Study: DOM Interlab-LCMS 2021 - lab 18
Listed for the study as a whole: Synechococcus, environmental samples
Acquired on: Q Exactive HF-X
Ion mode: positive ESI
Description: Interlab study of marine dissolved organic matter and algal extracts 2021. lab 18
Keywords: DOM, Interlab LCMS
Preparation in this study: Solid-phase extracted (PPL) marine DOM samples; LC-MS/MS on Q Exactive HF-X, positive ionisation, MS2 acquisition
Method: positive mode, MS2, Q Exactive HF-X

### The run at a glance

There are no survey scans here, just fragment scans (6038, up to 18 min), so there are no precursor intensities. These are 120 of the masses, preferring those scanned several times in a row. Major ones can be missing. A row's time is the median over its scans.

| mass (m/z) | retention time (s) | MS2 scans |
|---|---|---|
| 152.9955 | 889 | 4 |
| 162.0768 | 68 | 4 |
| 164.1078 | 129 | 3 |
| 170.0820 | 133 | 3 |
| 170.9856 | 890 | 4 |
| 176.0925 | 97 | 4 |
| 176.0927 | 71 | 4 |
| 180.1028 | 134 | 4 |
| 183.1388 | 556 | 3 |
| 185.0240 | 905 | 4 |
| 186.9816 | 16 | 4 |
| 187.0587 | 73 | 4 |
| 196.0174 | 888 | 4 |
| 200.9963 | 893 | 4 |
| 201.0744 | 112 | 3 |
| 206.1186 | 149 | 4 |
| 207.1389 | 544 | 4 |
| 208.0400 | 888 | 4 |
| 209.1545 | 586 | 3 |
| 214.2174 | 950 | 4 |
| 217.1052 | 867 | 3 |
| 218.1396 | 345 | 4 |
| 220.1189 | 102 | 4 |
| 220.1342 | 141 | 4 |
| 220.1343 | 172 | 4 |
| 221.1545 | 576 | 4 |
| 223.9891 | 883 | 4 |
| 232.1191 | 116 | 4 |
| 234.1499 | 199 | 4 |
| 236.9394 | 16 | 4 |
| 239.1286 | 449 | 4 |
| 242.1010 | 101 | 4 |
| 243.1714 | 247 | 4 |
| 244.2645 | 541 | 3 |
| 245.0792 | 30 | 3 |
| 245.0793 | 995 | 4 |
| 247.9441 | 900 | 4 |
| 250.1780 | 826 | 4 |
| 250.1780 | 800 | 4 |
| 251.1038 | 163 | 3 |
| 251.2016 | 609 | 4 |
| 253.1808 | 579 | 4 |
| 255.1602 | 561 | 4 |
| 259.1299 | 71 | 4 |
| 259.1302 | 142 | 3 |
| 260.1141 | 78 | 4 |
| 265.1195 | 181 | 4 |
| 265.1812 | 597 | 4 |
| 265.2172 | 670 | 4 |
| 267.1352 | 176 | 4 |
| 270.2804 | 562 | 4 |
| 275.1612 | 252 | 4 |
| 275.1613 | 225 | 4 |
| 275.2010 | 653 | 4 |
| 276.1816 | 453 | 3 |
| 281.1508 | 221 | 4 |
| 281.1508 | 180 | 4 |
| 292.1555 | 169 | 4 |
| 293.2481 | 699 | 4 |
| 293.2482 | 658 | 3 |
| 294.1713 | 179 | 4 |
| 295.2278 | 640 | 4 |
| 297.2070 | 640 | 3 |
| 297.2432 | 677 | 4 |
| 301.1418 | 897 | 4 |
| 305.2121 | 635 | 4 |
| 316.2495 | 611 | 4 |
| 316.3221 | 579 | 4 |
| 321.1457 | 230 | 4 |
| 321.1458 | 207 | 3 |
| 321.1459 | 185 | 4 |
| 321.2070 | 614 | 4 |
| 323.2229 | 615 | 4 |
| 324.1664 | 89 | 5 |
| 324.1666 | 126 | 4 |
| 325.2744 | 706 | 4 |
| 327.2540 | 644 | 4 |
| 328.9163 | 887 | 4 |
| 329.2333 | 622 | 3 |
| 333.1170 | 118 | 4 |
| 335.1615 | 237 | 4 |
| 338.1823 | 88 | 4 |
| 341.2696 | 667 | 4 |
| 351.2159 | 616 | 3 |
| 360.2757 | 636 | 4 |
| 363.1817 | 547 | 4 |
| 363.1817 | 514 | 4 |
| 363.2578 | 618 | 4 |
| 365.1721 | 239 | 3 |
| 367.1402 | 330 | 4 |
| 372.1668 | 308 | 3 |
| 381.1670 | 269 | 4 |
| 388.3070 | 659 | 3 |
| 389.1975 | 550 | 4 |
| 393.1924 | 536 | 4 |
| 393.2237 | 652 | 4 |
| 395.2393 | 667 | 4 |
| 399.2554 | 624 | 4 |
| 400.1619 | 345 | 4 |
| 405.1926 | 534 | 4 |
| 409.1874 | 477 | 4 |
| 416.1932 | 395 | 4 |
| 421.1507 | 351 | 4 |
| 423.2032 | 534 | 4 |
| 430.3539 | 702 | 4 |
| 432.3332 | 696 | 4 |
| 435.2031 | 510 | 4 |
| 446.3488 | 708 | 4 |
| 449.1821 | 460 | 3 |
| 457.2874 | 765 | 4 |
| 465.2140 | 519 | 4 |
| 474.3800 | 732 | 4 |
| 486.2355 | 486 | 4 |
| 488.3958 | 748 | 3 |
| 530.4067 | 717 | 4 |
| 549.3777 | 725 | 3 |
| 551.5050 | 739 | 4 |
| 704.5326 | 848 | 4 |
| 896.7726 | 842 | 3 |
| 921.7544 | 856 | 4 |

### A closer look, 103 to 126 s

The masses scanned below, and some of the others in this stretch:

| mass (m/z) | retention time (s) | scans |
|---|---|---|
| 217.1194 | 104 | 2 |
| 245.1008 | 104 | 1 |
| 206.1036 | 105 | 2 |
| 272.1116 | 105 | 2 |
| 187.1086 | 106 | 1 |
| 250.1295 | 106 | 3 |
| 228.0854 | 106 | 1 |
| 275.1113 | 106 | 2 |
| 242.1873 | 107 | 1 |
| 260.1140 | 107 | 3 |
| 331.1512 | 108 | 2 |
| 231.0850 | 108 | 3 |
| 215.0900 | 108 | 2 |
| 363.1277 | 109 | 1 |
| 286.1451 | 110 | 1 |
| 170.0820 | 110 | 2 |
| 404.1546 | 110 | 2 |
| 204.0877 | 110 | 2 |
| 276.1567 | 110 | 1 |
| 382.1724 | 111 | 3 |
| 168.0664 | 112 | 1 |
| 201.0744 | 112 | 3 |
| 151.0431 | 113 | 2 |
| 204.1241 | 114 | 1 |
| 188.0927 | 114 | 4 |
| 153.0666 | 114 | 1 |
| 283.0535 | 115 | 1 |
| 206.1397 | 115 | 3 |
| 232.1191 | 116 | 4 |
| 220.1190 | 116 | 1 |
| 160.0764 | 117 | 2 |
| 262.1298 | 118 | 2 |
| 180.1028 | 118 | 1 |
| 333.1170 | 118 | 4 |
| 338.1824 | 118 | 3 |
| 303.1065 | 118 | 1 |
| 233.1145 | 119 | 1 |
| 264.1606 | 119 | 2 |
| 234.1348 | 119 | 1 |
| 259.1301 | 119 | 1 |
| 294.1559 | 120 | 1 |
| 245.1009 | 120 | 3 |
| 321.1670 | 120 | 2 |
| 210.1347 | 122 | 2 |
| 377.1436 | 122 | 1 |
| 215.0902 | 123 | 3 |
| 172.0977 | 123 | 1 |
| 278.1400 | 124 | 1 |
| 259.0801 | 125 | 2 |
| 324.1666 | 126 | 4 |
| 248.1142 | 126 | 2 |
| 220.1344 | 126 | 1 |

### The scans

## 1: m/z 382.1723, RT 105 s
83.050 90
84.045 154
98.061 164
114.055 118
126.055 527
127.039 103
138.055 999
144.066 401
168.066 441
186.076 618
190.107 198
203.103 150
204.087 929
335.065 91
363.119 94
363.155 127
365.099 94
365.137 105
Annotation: [M+H]+ of C15H27NO10; a weak lead is alpha-Fucp-(1->3)-GlcpNAcOMe, COC1OC(CO)C(O)C(OC2OC(C)C(O)C(O)C2O)C1NC(C)=O or something close to it. Confidence 0.50. Class: Organooxygen compounds.
Fragment ions:
- 204.087 = C8H14NO5+
- 190.107 = C8H16NO4+
- 186.076 = C8H12NO4+
- 168.066 = C8H10NO3+
- 144.066 = C6H10NO3+
- 138.055 = C7H8NO2+
- 127.039 = C6H7O3+
- 126.055 = C6H8NO2+
- 114.055 = C5H8NO2+
- 98.061 = C5H8NO+
- 84.045 = C4H6NO+
- 83.050 = C5H7O+

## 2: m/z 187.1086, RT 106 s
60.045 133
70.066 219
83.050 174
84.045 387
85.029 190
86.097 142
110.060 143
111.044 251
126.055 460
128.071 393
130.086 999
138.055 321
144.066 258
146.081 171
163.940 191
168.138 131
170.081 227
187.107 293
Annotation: The ion is C8H15N2O3+. Confidence 0.94.
Fragment ions:
- 187.107 = C8H15N2O3+ (precursor)
- 170.081 = C8H12NO3+ (NH3 lost)
- 146.081 = C6H12NO3+ (C2H3N lost)
- 144.066 = C6H10NO3+ (C2H5N lost)
- 138.055 = C7H8NO2+
- 130.086 = C6H12NO2+ (C2H3NO lost)
- 128.071 = C6H10NO2+ (C2H5NO lost)
- 126.055 = C6H8NO2+ (C2H7NO lost)
- 111.044 = C6H7O2+ (C2H8N2O lost)
- 110.060 = C6H8NO+ (C2H7NO2 lost)
- 86.097 = C5H12N+
- 85.029 = C4H5O2+
- 84.045 = C4H6NO+
- 83.050 = C5H7O+
- 70.066 = C4H8N+
- 60.045 = C2H6NO+

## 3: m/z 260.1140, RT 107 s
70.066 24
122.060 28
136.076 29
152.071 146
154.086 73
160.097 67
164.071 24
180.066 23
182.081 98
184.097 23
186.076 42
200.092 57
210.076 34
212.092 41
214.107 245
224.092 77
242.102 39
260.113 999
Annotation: Ion C11H18NO6+, likely [M+H]+ of C11H17NO6; structure open. Confidence 0.96. Class: Carboxylic acids and derivatives.
Fragment ions:
- 260.113 = C11H18NO6+ (precursor)
- 242.102 = C11H16NO5+ (H2O lost)
- 224.092 = C11H14NO4+ (2 H2O lost)
- 214.107 = C10H16NO4+ (CH2O2 lost)
- 212.092 = C10H14NO4+ (CH4O2 lost)
- 210.076 = C10H12NO4+
- 200.092 = C9H14NO4+ (C2H4O2 lost)
- 186.076 = C8H12NO4+ (C3H6O2 lost)
- 184.097 = C9H14NO3+ (C2H4O3 lost)
- 182.081 = C9H12NO3+ (C2H6O3 lost)
- 180.066 = C9H10NO3+
- 164.071 = C9H10NO2+
- 160.097 = C7H14NO3+
- 154.086 = C8H12NO2+
- 152.071 = C8H10NO2+
- 136.076 = C8H10NO+
- 122.060 = C7H8NO+
- 70.066 = C4H8N+

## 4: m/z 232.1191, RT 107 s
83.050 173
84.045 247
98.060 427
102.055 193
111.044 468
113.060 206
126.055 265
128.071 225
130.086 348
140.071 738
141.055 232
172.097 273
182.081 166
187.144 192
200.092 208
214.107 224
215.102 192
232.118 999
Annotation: The ion is C10H18NO5+. Confidence 1.00.
Fragment ions:
- 232.118 = C10H18NO5+ (precursor)
- 214.107 = C10H16NO4+ (H2O lost)
- 200.092 = C9H14NO4+ (CH4O lost)
- 182.081 = C9H12NO3+
- 172.097 = C8H14NO3+ (C2H4O2 lost)
- 141.055 = C7H9O3+ (C3H9NO2 lost)
- 140.071 = C7H10NO2+ (C3H8O3 lost)
- 130.086 = C6H12NO2+
- 128.071 = C6H10NO2+
- 126.055 = C6H8NO2+
- 113.060 = C6H9O2+
- 111.044 = C6H7O2+
- 102.055 = C4H8NO2+
- 98.060 = C5H8NO+
- 84.045 = C4H6NO+
- 83.050 = C5H7O+

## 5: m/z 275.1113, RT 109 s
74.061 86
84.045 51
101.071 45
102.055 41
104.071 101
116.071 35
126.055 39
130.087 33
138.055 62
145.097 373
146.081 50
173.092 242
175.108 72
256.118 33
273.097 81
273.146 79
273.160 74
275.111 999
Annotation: Small ions: 173.092 C7H13N2O3+, 146.081 C6H12NO3+, 145.097 C6H13N2O2+, 116.071 C5H10NO2+, 104.071 C4H10NO2+, 102.055 C4H8NO2+, 101.071 C4H9N2O+, 84.045 C4H6NO+, 74.061 C3H8NO+.

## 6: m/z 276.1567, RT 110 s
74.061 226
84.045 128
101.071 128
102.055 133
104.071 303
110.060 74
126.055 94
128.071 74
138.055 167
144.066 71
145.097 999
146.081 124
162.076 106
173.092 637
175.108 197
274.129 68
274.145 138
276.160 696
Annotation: Ion C11H22N3O5+, likely [M+H]+ of C11H21N3O5; structure open. Confidence 0.98.
Fragment ions:
- 175.108 = C7H15N2O3+
- 173.092 = C7H13N2O3+
- 162.076 = C6H12NO4+
- 146.081 = C6H12NO3+
- 145.097 = C6H13N2O2+
- 144.066 = C6H10NO3+
- 138.055 = C7H8NO2+
- 128.071 = C6H10NO2+
- 126.055 = C6H8NO2+
- 110.060 = C6H8NO+
- 104.071 = C4H10NO2+
- 102.055 = C4H8NO2+
- 101.071 = C4H9N2O+
- 84.045 = C4H6NO+
- 74.061 = C3H8NO+

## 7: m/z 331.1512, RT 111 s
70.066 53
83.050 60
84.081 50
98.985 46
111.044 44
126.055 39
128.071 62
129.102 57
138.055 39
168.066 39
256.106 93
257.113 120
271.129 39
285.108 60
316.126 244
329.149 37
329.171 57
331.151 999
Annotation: Ion C14H23N2O7+, likely [M+H]+ of C14H22N2O7; structure open. Confidence 0.94.
Fragment ions:
- 331.151 = C14H23N2O7+ (precursor)
- 316.126 = C13H20N2O7+•
- 285.108 = C12H17N2O6+ (C2H6O lost)
- 271.129 = C12H19N2O5+ (C2H4O2 lost)
- 257.113 = C11H17N2O5+ (C3H6O2 lost)
- 256.106 = C11H16N2O5+•
- 168.066 = C8H10NO3+
- 138.055 = C7H8NO2+
- 129.102 = C6H13N2O+
- 128.071 = C6H10NO2+
- 126.055 = C6H8NO2+
- 111.044 = C6H7O2+
- 84.081 = C5H10N+
- 83.050 = C5H7O+
- 70.066 = C4H8N+

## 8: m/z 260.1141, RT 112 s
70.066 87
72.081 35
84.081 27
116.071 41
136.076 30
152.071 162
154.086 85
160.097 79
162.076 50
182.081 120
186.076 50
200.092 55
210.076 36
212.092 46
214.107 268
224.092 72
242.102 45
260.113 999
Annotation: Ion C11H18NO6+, likely [M+H]+ of C11H17NO6; structure open. Confidence 0.93. Class: Carboxylic acids and derivatives.
Fragment ions:
- 260.113 = C11H18NO6+ (precursor)
- 242.102 = C11H16NO5+ (H2O lost)
- 224.092 = C11H14NO4+ (2 H2O lost)
- 214.107 = C10H16NO4+ (CH2O2 lost)
- 212.092 = C10H14NO4+ (CH4O2 lost)
- 210.076 = C10H12NO4+
- 200.092 = C9H14NO4+ (C2H4O2 lost)
- 186.076 = C8H12NO4+ (C3H6O2 lost)
- 182.081 = C9H12NO3+ (C2H6O3 lost)
- 162.076 = C6H12NO4+ (C5H6O2 lost)
- 160.097 = C7H14NO3+
- 154.086 = C8H12NO2+
- 152.071 = C8H10NO2+
- 136.076 = C8H10NO+
- 116.071 = C5H10NO2+
- 84.081 = C5H10N+
- 72.081 = C4H10N+
- 70.066 = C4H8N+

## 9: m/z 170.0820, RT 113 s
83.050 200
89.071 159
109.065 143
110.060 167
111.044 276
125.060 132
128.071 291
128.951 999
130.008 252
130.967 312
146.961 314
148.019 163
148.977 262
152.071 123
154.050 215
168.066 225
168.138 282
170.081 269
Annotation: The ion is C8H12NO3+.

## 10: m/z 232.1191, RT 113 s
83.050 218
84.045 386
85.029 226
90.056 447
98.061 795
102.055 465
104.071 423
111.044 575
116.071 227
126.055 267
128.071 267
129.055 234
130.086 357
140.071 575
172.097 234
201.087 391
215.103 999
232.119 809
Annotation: Ion formula probably C10H18NO5+. Confidence 0.82.
Fragment ions:
- 232.119 = C10H18NO5+ (precursor)
- 172.097 = C8H14NO3+ (C2H4O2 lost)
- 140.071 = C7H10NO2+ (C3H8O3 lost)
- 130.086 = C6H12NO2+
- 129.055 = C6H9O3+
- 128.071 = C6H10NO2+
- 126.055 = C6H8NO2+
- 116.071 = C5H10NO2+
- 111.044 = C6H7O2+
- 104.071 = C4H10NO2+
- 102.055 = C4H8NO2+
- 98.061 = C5H8NO+
- 90.056 = C3H8NO2+
- 85.029 = C4H5O2+
- 84.045 = C4H6NO+
- 83.050 = C5H7O+

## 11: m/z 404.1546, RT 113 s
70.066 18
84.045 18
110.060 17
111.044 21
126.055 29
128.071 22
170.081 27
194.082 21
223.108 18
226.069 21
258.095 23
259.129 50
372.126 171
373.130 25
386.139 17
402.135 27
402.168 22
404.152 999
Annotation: Appears at about the same time as scan 1, and the two masses fit one molecule, C15H27NO10, as [M+H]+ there and [M+Na]+ here. So this ion is probably C15H27NNaO10+.
Fragment ions:
- 404.152 = C15H27NNaO10+ (precursor)
- 372.126 = C14H23NNaO9+ (CH4O lost)
- 258.095 = C9H17NNaO6+
- 226.069 = C8H13NNaO5+
- 194.082 = C10H12NO3+
- 170.081 = C8H12NO3+
- 128.071 = C6H10NO2+
- 126.055 = C6H8NO2+
- 111.044 = C6H7O2+
- 110.060 = C6H8NO+
- 84.045 = C4H6NO+
- 70.066 = C4H8N+

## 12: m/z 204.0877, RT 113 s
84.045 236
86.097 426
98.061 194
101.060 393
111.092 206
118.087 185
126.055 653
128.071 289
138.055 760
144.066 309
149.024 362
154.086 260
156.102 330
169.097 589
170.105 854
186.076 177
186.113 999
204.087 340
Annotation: Ion formula probably C8H14NO5+. Confidence 0.87.
Fragment ions:
- 204.087 = C8H14NO5+ (precursor)
- 186.076 = C8H12NO4+ (H2O lost)
- 144.066 = C6H10NO3+ (C2H4O2 lost)
- 138.055 = C7H8NO2+
- 128.071 = C6H10NO2+ (C2H4O3 lost)
- 126.055 = C6H8NO2+ (C2H6O3 lost)
- 118.087 = C5H12NO2+ (C3H2O3 lost)
- 101.060 = C5H9O2+
- 98.061 = C5H8NO+
- 86.097 = C5H12N+
- 84.045 = C4H6NO+
Chance of each structure:
- N-acetylglucosamine, CC(=O)NC1C(O)OC(CO)C(O)C1O as [M+H-H2O]+: 0.09
- N-Acetyl-D-Mannosamine, CC(=O)NC(C=O)C(O)C(O)C(O)CO as [M+H-H2O]+: 0.05
- CC1=NC2C(O1)OC(CO)C(O)C2O as [M+H]+: 0.05
- something else: 0.81

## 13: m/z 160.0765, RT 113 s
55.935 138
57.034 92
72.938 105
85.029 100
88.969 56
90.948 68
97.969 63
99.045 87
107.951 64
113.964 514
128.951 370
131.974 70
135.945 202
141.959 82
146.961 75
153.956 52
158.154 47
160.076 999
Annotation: Ion formula probably C10H10NO+. The call may need more than this one scan. Some main peaks are unassigned, so the spectrum may be mixed.

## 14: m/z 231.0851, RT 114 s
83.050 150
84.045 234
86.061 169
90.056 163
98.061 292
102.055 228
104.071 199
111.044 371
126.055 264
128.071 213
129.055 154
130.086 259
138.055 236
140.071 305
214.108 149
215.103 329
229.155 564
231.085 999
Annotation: Small ions: 102.055 C4H8NO2+, 98.061 C5H8NO+, 90.056 C3H8NO2+, 86.061 C4H8NO+, 84.045 C4H6NO+, 83.050 C5H7O+.

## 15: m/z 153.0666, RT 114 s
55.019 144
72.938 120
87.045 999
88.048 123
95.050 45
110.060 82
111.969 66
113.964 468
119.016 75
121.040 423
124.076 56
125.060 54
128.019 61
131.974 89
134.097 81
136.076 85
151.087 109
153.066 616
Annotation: Ion C7H9N2O2+, likely [M+H]+ of C7H8N2O2; structure open. Confidence 0.83.
Fragment ions:
- 153.066 = C7H9N2O2+ (precursor)
- 121.040 = C6H5N2O+ (CH4O lost)
- 110.060 = C6H8NO+ (HNCO lost)
- 95.050 = C6H7O+ (CH2N2O lost)
- 87.045 = C4H7O2+ (C3H2N2 lost)
- 55.019 = C3H3O+ (C4H6N2O lost)

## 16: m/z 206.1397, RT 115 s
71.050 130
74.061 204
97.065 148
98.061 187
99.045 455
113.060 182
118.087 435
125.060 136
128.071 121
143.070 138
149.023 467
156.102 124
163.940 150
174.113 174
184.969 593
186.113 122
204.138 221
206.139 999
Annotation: Ion formula probably C9H20NO4+. Confidence 0.83.
Fragment ions:
- 206.139 = C9H20NO4+ (precursor)
- 174.113 = C8H16NO3+ (CH4O lost)
- 156.102 = C8H14NO2+
- 143.070 = C7H11O3+
- 128.071 = C6H10NO2+
- 125.060 = C7H9O2+
- 118.087 = C5H12NO2+ (C4H8O2 lost)
- 113.060 = C6H9O2+
- 99.045 = C5H7O2+
- 98.061 = C5H8NO+
- 97.065 = C6H9O+
- 74.061 = C3H8NO+
- 71.050 = C4H7O+

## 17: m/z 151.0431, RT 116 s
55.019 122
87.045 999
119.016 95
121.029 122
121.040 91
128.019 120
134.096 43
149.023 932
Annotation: Ion C5H11O3S+, likely [M+H]+ of C5H10O3S; structure open.

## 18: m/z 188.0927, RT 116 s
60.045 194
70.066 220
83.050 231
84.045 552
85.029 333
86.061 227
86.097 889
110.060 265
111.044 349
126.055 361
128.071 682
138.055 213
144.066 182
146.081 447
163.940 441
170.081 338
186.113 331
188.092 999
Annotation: The ion is C8H14NO4+. Confidence 0.97.
Fragment ions:
- 188.092 = C8H14NO4+ (precursor)
- 170.081 = C8H12NO3+ (H2O lost)
- 146.081 = C6H12NO3+ (C2H2O lost)
- 144.066 = C6H10NO3+ (C2H4O lost)
- 138.055 = C7H8NO2+
- 128.071 = C6H10NO2+ (C2H4O2 lost)
- 126.055 = C6H8NO2+ (C2H6O2 lost)
- 111.044 = C6H7O2+ (C2H7NO2 lost)
- 110.060 = C6H8NO+ (C2H6O3 lost)
- 86.097 = C5H12N+
- 86.061 = C4H8NO+
- 85.029 = C4H5O2+
- 84.045 = C4H6NO+
- 83.050 = C5H7O+
- 70.066 = C4H8N+
- 60.045 = C2H6NO+

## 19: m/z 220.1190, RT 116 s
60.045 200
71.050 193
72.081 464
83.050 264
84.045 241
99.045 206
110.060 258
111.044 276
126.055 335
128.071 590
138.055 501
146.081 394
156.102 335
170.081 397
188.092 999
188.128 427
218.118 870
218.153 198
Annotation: Ion C9H18NO5+, likely [M+H]+ of C9H17NO5; structure open. Confidence 0.95. Class: Organooxygen compounds.
Fragment ions:
- 188.092 = C8H14NO4+ (CH4O lost)
- 170.081 = C8H12NO3+
- 156.102 = C8H14NO2+ (CH2O2 + H2O lost)
- 146.081 = C6H12NO3+ (C3H6O2 lost)
- 138.055 = C7H8NO2+
- 128.071 = C6H10NO2+ (C3H8O3 lost)
- 126.055 = C6H8NO2+
- 111.044 = C6H7O2+
- 110.060 = C6H8NO+
- 99.045 = C5H7O2+
- 84.045 = C4H6NO+
- 83.050 = C5H7O+
- 72.081 = C4H10N+
- 71.050 = C4H7O+
- 60.045 = C2H6NO+

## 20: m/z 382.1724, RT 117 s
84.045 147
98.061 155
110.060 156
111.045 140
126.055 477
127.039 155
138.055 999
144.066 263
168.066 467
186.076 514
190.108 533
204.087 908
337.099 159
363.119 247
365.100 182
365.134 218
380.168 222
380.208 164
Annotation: Ion C15H28NO10+, likely [M+H]+ of C15H27NO10; structure open. Confidence 0.94. Class: Organooxygen compounds.
Fragment ions:
- 204.087 = C8H14NO5+
- 190.108 = C8H16NO4+
- 186.076 = C8H12NO4+
- 168.066 = C8H10NO3+
- 144.066 = C6H10NO3+
- 138.055 = C7H8NO2+
- 127.039 = C6H7O3+
- 126.055 = C6H8NO2+
- 111.045 = C6H7O2+
- 110.060 = C6H8NO+
- 98.061 = C5H8NO+
- 84.045 = C4H6NO+

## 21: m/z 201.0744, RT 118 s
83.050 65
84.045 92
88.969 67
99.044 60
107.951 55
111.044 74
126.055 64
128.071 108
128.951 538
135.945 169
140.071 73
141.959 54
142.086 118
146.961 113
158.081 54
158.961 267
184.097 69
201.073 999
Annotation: Ion formula probably C7H14NaO5+. The call may need more than this one scan.

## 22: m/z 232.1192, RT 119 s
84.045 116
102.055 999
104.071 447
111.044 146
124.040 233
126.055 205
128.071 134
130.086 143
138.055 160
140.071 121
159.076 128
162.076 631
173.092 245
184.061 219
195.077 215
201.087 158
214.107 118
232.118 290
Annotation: The ion is C10H18NO5+. Confidence 0.96.
Fragment ions:
- 232.118 = C10H18NO5+ (precursor)
- 214.107 = C10H16NO4+ (H2O lost)
- 184.061 = C8H10NO4+
- 162.076 = C6H12NO4+ (C4H6O lost)
- 140.071 = C7H10NO2+ (C3H8O3 lost)
- 138.055 = C7H8NO2+
- 130.086 = C6H12NO2+
- 128.071 = C6H10NO2+
- 126.055 = C6H8NO2+
- 124.040 = C6H6NO2+
- 111.044 = C6H7O2+
- 104.071 = C4H10NO2+
- 102.055 = C4H8NO2+
- 84.045 = C4H6NO+

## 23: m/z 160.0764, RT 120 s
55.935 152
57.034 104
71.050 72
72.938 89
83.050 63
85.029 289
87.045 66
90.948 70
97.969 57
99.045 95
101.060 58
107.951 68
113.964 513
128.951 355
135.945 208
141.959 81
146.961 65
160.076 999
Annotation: Ion formula probably C10H10NO+. The call may need more than this one scan. Some main peaks are unassigned, so the spectrum may be mixed.

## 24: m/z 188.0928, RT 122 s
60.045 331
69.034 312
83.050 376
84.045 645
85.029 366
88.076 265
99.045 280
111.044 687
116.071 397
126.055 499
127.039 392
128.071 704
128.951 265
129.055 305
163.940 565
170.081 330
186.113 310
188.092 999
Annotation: The ion is C8H14NO4+. Confidence 1.00.
Fragment ions:
- 188.092 = C8H14NO4+ (precursor)
- 170.081 = C8H12NO3+ (H2O lost)
- 129.055 = C6H9O3+ (C2H5NO lost)
- 128.071 = C6H10NO2+ (C2H4O2 lost)
- 127.039 = C6H7O3+ (C2H7NO lost)
- 126.055 = C6H8NO2+ (C2H6O2 lost)
- 116.071 = C5H10NO2+ (C3H4O2 lost)
- 111.044 = C6H7O2+ (C2H7NO2 lost)
- 99.045 = C5H7O2+ (C3H7NO2 lost)
- 88.076 = C4H10NO+
- 85.029 = C4H5O2+
- 84.045 = C4H6NO+
- 83.050 = C5H7O+
- 69.034 = C4H5O+
- 60.045 = C2H6NO+

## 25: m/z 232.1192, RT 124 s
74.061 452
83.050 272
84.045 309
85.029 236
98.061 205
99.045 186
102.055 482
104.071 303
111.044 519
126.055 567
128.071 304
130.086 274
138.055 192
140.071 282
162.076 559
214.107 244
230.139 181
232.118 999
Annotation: Ion formula probably C10H18NO5+. Confidence 0.84.
Fragment ions:
- 232.118 = C10H18NO5+ (precursor)
- 214.107 = C10H16NO4+ (H2O lost)
- 162.076 = C6H12NO4+ (C4H6O lost)
- 140.071 = C7H10NO2+ (C3H8O3 lost)
- 138.055 = C7H8NO2+
- 130.086 = C6H12NO2+
- 128.071 = C6H10NO2+
- 126.055 = C6H8NO2+
- 111.044 = C6H7O2+
- 104.071 = C4H10NO2+
- 102.055 = C4H8NO2+
- 99.045 = C5H7O2+
- 98.061 = C5H8NO+
- 85.029 = C4H5O2+
- 84.045 = C4H6NO+
- 83.050 = C5H7O+
- 74.061 = C3H8NO+

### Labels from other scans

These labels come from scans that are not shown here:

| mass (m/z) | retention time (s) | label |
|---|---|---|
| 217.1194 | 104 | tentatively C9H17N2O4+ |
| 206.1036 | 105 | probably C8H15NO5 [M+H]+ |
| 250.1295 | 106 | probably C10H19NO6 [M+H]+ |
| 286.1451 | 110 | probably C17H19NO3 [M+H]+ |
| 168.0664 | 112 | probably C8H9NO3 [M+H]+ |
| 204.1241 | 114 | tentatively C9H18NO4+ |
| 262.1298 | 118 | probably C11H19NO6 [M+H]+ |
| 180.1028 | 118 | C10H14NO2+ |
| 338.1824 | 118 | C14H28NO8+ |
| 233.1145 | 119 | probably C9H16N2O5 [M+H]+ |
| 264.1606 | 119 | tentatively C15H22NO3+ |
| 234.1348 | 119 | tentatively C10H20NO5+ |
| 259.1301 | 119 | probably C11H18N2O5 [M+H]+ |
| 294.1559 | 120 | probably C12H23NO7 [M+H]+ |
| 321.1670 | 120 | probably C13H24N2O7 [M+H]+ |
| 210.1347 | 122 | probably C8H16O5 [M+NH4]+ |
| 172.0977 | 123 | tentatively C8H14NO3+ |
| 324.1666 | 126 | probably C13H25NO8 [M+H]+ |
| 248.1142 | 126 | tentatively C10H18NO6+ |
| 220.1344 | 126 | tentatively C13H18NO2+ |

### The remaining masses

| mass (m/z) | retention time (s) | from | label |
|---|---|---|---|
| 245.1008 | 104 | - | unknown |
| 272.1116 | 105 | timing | probably [M+Na]+ of the molecule that gives 250.1295 (C10H19NO6) |
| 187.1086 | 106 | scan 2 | C8H15N2O3+ |
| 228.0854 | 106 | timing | probably [M+Na]+ of the molecule that gives 206.1036 (C8H15NO5) |
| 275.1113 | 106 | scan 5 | unknown |
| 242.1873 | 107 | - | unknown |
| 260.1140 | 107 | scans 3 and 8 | probably C11H17NO6 [M+H]+ |
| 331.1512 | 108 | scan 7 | probably C14H22N2O7 [M+H]+ |
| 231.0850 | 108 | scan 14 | unknown |
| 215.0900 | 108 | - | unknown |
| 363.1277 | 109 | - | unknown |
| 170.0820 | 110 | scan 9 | probably C8H12NO3+ |
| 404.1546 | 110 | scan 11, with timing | probably [M+Na]+ of the molecule that gives 382.1724 (tentatively alpha-Fucp-(1->3)-GlcpNAcOMe or an isomer) |
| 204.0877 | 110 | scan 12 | tentatively C8H14NO5+ |
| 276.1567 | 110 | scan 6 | probably C11H21N3O5 [M+H]+ |
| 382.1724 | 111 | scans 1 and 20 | tentatively alpha-Fucp-(1->3)-GlcpNAcOMe or an isomer, C15H27NO10 [M+H]+ |
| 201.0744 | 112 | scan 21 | tentatively C7H14NaO5+ |
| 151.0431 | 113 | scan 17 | probably C5H10O3S [M+H]+ |
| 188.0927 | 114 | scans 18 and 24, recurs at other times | C8H14NO4+ (perhaps background, or a peak's tail) |
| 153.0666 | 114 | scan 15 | probably C7H8N2O2 [M+H]+ |
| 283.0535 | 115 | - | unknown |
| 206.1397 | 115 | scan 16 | tentatively C9H20NO4+ |
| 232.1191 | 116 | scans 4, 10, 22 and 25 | C10H18NO5+ |
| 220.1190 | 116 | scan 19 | probably C9H17NO5 [M+H]+ |
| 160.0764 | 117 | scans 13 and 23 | tentatively C10H10NO+ (the spectrum may be mixed) |
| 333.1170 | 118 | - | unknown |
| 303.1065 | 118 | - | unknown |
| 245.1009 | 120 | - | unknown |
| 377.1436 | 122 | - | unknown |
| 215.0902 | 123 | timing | probably [M+Na]+ of the molecule that gives 210.1347 (C8H16O5) |
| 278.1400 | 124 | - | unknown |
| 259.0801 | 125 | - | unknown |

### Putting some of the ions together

- At 105 s, 2 masses probably come from one molecule, C8H15NO5: 206.1036 [M+H]+ and 228.0854 [M+Na]+.
- At 106 s, 2 masses probably come from one molecule, C10H19NO6: 250.1295 [M+H]+ and 272.1116 [M+Na]+.
- At 111 s, 2 masses probably come from one molecule, tentatively alpha-Fucp-(1->3)-GlcpNAcOMe or an isomer (C15H27NO10): 382.1724 [M+H]+ and 404.1546 [M+Na]+.
- At 122 s, 2 masses probably come from one molecule, C8H16O5: 210.1347 [M+NH4]+ and 215.0902 [M+Na]+.